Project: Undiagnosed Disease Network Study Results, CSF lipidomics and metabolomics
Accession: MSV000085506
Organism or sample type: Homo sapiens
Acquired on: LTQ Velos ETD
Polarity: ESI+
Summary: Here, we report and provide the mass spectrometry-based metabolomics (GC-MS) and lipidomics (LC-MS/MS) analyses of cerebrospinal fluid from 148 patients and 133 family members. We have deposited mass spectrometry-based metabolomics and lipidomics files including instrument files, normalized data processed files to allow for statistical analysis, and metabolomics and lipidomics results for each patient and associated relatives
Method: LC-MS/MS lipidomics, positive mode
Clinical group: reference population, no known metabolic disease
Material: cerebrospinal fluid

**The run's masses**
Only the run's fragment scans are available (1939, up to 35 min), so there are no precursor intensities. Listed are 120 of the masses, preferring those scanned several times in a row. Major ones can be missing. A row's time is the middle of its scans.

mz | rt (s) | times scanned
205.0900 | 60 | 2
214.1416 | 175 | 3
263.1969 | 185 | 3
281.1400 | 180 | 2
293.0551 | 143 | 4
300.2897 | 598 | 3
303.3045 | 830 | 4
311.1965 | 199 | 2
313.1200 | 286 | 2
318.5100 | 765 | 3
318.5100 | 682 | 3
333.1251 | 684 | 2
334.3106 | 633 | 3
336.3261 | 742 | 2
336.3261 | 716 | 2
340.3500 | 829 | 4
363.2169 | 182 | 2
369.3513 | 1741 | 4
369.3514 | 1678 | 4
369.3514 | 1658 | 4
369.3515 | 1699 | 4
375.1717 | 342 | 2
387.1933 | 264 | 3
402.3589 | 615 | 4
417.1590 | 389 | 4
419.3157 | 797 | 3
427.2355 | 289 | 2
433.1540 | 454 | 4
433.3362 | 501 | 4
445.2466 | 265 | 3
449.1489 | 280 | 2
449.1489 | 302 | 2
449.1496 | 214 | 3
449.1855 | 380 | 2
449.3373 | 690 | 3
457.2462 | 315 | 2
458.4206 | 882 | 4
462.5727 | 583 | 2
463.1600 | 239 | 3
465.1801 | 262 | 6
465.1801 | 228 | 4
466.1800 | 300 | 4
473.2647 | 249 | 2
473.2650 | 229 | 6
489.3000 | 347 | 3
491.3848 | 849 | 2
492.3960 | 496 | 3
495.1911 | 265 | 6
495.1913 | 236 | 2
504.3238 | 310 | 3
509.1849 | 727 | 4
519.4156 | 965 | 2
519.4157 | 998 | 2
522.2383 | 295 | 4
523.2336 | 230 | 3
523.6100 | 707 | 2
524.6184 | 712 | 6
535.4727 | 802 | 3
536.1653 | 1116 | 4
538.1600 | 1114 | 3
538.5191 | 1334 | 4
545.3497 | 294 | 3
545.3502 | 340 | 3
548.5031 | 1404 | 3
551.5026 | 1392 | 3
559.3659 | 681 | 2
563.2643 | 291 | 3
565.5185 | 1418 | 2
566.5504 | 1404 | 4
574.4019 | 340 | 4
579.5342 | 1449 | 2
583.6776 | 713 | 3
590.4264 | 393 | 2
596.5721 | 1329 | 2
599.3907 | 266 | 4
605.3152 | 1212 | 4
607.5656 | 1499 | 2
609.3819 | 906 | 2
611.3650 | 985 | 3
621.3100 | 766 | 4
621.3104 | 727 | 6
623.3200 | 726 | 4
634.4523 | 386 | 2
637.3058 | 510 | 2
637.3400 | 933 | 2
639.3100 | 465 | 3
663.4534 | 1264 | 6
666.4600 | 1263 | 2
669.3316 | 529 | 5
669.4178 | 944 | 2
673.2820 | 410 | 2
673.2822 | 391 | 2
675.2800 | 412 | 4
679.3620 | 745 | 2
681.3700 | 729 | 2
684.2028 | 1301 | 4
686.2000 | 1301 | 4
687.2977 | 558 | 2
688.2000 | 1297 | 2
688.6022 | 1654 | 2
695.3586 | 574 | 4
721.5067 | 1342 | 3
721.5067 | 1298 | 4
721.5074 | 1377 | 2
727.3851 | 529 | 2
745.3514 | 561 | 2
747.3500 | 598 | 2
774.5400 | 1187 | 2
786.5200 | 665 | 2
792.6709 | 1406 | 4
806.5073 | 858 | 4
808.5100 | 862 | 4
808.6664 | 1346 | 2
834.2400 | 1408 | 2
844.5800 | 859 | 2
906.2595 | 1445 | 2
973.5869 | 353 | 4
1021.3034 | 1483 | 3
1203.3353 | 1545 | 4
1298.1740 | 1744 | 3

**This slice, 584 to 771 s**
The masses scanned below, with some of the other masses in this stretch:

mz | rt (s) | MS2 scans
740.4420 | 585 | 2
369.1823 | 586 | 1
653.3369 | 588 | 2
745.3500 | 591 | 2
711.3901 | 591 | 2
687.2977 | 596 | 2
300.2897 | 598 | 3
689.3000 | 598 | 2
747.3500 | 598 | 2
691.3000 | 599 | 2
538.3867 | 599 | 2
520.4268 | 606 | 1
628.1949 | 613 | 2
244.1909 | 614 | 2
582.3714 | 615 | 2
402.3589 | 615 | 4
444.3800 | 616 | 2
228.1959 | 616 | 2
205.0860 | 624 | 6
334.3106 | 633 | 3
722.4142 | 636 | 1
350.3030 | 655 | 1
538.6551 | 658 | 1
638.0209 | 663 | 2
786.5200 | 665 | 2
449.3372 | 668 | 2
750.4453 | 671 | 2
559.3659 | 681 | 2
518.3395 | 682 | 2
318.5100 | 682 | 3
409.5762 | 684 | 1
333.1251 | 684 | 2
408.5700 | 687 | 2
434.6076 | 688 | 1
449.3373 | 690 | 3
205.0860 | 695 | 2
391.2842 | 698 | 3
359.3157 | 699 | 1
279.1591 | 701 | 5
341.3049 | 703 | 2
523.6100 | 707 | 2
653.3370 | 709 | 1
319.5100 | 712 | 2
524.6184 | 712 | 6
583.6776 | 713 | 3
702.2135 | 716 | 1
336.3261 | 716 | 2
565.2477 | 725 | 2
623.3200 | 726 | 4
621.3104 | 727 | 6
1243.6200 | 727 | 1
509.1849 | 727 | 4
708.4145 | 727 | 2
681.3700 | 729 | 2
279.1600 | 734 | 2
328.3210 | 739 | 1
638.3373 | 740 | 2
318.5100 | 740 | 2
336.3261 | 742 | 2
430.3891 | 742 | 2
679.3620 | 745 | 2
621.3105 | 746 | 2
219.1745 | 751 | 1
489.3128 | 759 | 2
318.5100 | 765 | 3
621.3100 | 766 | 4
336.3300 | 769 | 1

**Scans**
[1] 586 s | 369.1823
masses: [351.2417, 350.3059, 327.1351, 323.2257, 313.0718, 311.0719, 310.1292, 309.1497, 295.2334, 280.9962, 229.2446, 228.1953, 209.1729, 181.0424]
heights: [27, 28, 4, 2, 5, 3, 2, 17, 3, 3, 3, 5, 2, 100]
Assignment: Best ion formula, uncertain: C20H30ClO4+.
Fragment ions:
- 181.0424 = C10H10ClO+

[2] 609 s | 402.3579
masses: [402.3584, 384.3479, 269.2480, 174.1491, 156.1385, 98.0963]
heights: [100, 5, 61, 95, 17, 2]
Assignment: Ion C23H48NO4+, likely [M+H]+ of C23H47NO4; structure open.
Fragment ions:
- 402.3584 = C23H48NO4+ (precursor)
- 384.3479 = C23H46NO3+
- 269.2480 = C17H33O2+
- 174.1491 = C9H20NO2+
- 156.1385 = C9H18NO+

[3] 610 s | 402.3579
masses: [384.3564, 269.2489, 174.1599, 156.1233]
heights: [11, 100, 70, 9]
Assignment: Best ion formula, uncertain: C23H48NO4+.

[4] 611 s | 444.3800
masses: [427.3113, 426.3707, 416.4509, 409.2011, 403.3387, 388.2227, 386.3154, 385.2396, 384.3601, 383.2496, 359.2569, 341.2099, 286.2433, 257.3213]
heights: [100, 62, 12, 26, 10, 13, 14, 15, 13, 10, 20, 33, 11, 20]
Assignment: Reads as siloxane background ion. A better scan would help confirm this.

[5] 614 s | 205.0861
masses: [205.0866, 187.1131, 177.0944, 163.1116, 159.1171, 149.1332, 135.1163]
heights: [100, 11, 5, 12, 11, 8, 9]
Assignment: Best ion formula, uncertain: C12H13O3+. A better scan would help confirm this.

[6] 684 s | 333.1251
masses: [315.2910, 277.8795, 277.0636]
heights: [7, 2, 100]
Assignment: Formula candidates: C18H22O4P+ 0.40; C19H22ClO3+ 0.12. Mass differences fit C4H8 to 277.0636.

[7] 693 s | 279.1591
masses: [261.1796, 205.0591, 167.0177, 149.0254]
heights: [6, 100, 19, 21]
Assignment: Best ion formula, uncertain: C16H23O4+. Some main peaks are unassigned, so the spectrum may be mixed.

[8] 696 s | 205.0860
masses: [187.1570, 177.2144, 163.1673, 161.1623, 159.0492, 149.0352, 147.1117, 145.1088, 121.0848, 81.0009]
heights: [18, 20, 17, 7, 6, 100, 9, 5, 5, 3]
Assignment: Best ion formula, uncertain: C12H13O3+. A better scan would help confirm this. Some main peaks are unassigned, so the spectrum may be mixed.

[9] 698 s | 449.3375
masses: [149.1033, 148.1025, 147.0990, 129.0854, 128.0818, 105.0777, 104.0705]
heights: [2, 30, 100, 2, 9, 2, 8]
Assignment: Best ion formula, uncertain: C26H45N2O4+. A better scan would help confirm this. Some main peaks are unassigned, so the spectrum may be mixed.

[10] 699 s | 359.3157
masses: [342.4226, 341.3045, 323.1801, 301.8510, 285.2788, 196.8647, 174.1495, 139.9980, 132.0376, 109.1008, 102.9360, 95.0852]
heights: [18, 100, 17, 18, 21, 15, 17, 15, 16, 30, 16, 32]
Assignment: [M+H]+ of MG 18:0, C21H42O4.
Fragment ions:
- 341.3045 = C21H41O3+
- 285.2788 = C18H37O2+
- 109.1008 = C8H13+
- 95.0852 = C7H11+

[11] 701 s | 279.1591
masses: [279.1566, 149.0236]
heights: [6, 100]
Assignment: Ion C16H23O4+, likely [M+H]+ of C16H22O4; structure open. Class: Benzene and substituted derivatives.
Possible structures for C16H22O4 [M+H]+ (probability):
- Dibutyl phthalate, CCCCOC(=O)c1ccccc1C(=O)OCCCC, p=0.34
- Diisobutyl phthalate, CC(C)COC(=O)c1ccccc1C(=O)OCC(C)C, p=0.07
- Octyl hydrogen phthalate, CCCCCCCCOC(=O)c1ccccc1C(=O)O, p=0.05
- none of these, p=0.54
Fragment ions:
- 279.1566 = C16H23O4+ (precursor)
- 149.0236 = C8H5O3+

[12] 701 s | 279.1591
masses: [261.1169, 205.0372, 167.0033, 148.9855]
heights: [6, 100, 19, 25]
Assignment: Best ion formula, uncertain: C16H23O4+. Some main peaks are unassigned, so the spectrum may be mixed.

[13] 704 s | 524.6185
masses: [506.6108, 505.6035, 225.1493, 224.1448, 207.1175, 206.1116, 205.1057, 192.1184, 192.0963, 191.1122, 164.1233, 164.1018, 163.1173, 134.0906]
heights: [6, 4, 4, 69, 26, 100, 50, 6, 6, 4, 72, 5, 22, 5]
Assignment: Reads as inorganic or metal-containing ion. A better scan would help confirm this.

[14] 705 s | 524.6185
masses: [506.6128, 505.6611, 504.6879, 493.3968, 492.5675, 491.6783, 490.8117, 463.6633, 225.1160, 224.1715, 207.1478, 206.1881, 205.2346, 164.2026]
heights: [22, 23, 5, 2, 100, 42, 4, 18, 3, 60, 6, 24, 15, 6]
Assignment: Reads as inorganic or metal-containing ion. A better scan would help confirm this.

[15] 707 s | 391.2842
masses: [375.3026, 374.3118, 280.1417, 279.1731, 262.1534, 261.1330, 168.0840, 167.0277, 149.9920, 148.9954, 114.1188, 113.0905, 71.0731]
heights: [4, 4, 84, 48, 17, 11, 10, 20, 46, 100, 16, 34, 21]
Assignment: Best ion formula, uncertain: C24H39O4+. A better scan would help confirm this. Some main peaks are unassigned, so the spectrum may be mixed.

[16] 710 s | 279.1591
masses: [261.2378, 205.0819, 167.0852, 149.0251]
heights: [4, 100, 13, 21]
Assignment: Tentatively Dibutyl phthalate, CCCCOC(=O)c1ccccc1C(=O)OCCCC or a related isomer (C16H22O4, [M+H]+). Some main peaks are unassigned, so the spectrum may be mixed.

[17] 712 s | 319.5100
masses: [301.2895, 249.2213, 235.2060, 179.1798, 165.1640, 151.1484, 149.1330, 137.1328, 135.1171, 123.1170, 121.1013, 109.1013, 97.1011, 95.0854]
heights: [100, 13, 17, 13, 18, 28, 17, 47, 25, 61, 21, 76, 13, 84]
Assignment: By mass alone: 109.1013 C8H13+, 97.1011 C7H13+, 95.0854 C7H11+.

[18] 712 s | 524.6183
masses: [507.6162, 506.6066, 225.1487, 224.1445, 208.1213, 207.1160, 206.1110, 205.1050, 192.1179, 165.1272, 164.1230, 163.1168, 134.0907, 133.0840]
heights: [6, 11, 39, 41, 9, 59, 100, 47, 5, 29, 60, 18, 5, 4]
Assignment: Reads as inorganic or metal-containing ion. A better scan would help confirm this.

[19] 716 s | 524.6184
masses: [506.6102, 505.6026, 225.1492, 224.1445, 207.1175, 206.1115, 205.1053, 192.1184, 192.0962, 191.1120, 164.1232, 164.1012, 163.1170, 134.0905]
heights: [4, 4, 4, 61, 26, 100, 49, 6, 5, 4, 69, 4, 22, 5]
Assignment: Reads as inorganic or metal-containing ion. A better scan would help confirm this.

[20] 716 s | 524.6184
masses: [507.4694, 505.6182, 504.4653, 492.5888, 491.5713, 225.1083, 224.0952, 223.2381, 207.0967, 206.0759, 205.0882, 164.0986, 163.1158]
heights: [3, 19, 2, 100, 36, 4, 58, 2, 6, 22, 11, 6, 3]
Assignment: Reads as inorganic or metal-containing ion. A better scan would help confirm this.

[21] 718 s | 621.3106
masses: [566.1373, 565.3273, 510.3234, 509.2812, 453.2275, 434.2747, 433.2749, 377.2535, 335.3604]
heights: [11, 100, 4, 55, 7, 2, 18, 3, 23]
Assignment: Composition C33H51O7P2+; not identified further. A better scan would help confirm this.

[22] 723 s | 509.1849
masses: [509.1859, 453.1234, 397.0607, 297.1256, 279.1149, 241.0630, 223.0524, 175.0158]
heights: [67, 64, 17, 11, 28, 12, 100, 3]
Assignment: Reads as metal adduct ion.

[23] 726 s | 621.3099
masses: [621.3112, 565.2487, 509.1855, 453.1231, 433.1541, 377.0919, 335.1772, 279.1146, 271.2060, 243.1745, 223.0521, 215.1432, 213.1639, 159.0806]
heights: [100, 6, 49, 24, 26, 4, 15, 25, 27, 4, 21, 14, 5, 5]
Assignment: Ion C33H51O7P2+, likely [M+H]+ of C33H50O7P2; structure open.
Fragment ions:
- 621.3112 = C33H51O7P2+ (precursor)
- 565.2487 = C29H43O7P2+
- 509.1855 = C25H35O7P2+
- 453.1231 = C21H27O7P2+
- 433.1541 = C19H31O7P2+
- 377.0919 = C15H23O7P2+
- 335.1772 = C19H28O3P+
- 279.1146 = C15H20O3P+
- 271.2060 = C19H27O+
- 243.1745 = C17H23O+
- 223.0521 = C11H12O3P+
- 215.1432 = C15H19O+
- 213.1639 = C16H21+
- 159.0806 = C11H11O+

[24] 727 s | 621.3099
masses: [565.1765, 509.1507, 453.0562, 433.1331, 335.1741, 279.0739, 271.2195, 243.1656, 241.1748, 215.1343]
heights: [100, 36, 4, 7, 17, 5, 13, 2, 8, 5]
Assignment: Composition C33H51O7P2+; not identified further. A better scan would help confirm this. Some main peaks are unassigned, so the spectrum may be mixed.

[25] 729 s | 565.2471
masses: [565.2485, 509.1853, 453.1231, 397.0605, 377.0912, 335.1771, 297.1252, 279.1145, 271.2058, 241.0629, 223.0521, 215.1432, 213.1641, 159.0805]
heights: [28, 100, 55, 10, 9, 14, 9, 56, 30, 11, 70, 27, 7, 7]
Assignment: Best ion formula, uncertain: C29H43O7P2+.
Fragment ions:
- 565.2485 = C29H43O7P2+ (precursor)
- 509.1853 = C25H35O7P2+
- 453.1231 = C21H27O7P2+
- 397.0605 = C17H19O7P2+
- 377.0912 = C15H23O7P2+
- 335.1771 = C19H28O3P+
- 297.1252 = C15H22O4P+
- 279.1145 = C15H20O3P+
- 271.2058 = C19H27O+
- 241.0629 = C11H14O4P+
- 223.0521 = C11H12O3P+
- 215.1432 = C15H19O+
- 213.1641 = C16H21+
- 159.0805 = C11H11O+

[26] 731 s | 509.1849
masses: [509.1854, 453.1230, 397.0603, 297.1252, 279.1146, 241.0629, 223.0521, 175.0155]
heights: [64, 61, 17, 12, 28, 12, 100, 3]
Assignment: Reads as metal adduct ion.

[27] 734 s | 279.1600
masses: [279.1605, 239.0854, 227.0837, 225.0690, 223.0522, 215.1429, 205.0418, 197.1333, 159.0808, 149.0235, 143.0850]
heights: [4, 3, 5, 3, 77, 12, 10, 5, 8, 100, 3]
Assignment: Tentatively Dibutyl phthalate, CCCCOC(=O)c1ccccc1C(=O)OCCCC or a related isomer (C16H22O4, [M+H]+).
Fragment ions:
- 279.1605 = C16H23O4+ (precursor)
- 215.1429 = C15H19O+
- 197.1333 = C15H17+
- 159.0808 = C11H11O+
- 149.0235 = C8H5O3+

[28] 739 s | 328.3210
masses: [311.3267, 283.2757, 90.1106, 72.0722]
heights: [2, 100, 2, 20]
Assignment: Composition C20H42NO2+; not identified further. A better scan would help confirm this. Some main peaks are unassigned, so the spectrum may be mixed.

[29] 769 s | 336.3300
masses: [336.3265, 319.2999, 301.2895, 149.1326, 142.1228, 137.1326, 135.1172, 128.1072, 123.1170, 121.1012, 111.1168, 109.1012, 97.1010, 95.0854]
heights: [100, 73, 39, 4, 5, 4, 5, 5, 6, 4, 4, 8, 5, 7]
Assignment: By mass alone: 135.1172 C10H15+, 128.1072 C7H14NO+, 123.1170 C9H15+, 121.1012 C9H13+, 111.1168 C8H15+, 109.1012 C8H13+, 97.1010 C7H13+, 95.0854 C7H11+.

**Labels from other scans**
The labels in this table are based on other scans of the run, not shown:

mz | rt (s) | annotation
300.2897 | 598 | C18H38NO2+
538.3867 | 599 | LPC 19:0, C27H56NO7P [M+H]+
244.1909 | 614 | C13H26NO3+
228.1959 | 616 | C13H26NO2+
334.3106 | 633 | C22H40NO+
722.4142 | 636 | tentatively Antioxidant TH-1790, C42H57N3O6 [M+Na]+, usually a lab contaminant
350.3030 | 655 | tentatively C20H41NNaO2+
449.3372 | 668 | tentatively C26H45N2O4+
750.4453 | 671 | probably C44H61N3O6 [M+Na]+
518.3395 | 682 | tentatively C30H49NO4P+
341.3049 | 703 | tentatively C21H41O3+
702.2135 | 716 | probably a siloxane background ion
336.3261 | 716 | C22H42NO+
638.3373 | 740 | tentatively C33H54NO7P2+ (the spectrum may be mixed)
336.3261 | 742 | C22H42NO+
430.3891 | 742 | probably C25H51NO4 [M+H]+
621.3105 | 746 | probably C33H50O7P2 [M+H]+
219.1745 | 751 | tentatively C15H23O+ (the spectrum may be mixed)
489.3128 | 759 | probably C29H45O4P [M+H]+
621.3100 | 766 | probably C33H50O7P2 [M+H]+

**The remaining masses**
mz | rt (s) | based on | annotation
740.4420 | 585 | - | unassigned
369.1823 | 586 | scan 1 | tentatively C20H30ClO4+
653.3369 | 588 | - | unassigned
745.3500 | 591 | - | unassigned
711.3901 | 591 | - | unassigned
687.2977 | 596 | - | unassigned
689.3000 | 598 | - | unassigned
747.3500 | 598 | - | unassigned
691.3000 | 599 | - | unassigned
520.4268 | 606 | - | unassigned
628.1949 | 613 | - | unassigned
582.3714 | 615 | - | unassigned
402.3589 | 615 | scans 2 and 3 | probably C23H47NO4 [M+H]+
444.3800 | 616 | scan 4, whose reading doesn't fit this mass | unassigned
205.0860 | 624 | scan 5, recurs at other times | tentatively C12H13O3+ (perhaps background, or a peak's tail)
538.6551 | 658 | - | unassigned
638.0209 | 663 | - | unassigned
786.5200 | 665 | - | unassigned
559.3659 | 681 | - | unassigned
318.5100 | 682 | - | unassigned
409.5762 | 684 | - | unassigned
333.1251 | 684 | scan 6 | unassigned
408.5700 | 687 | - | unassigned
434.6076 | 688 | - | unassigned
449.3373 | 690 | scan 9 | tentatively C26H45N2O4+ (the spectrum may be mixed)
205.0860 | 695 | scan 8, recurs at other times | tentatively C12H13O3+ (the spectrum may be mixed) (perhaps background, or a peak's tail)
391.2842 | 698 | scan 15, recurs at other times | tentatively C24H39O4+ (the spectrum may be mixed) (perhaps background, or a peak's tail)
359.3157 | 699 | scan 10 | MG 18:0, C21H42O4 [M+H]+
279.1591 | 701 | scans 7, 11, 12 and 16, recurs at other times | tentatively Dibutyl phthalate or an isomer, C16H22O4 [M+H]+ (the spectrum may be mixed), usually a lab contaminant (perhaps background, or a peak's tail)
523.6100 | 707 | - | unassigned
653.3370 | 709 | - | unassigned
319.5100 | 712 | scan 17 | unassigned
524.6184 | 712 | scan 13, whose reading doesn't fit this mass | unassigned
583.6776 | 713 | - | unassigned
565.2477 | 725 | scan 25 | tentatively C29H43O7P2+
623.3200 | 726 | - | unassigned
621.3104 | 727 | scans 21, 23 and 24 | probably C33H50O7P2 [M+H]+
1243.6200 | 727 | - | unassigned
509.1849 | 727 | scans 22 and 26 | probably a metal adduct ion
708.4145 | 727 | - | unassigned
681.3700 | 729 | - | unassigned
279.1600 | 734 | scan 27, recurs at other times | tentatively Dibutyl phthalate or an isomer, C16H22O4 [M+H]+, usually a lab contaminant (perhaps background, or a peak's tail)
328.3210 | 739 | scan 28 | probably C20H42NO2+ (the spectrum may be mixed)
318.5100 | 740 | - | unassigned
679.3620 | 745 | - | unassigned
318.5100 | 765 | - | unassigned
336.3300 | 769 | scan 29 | unassigned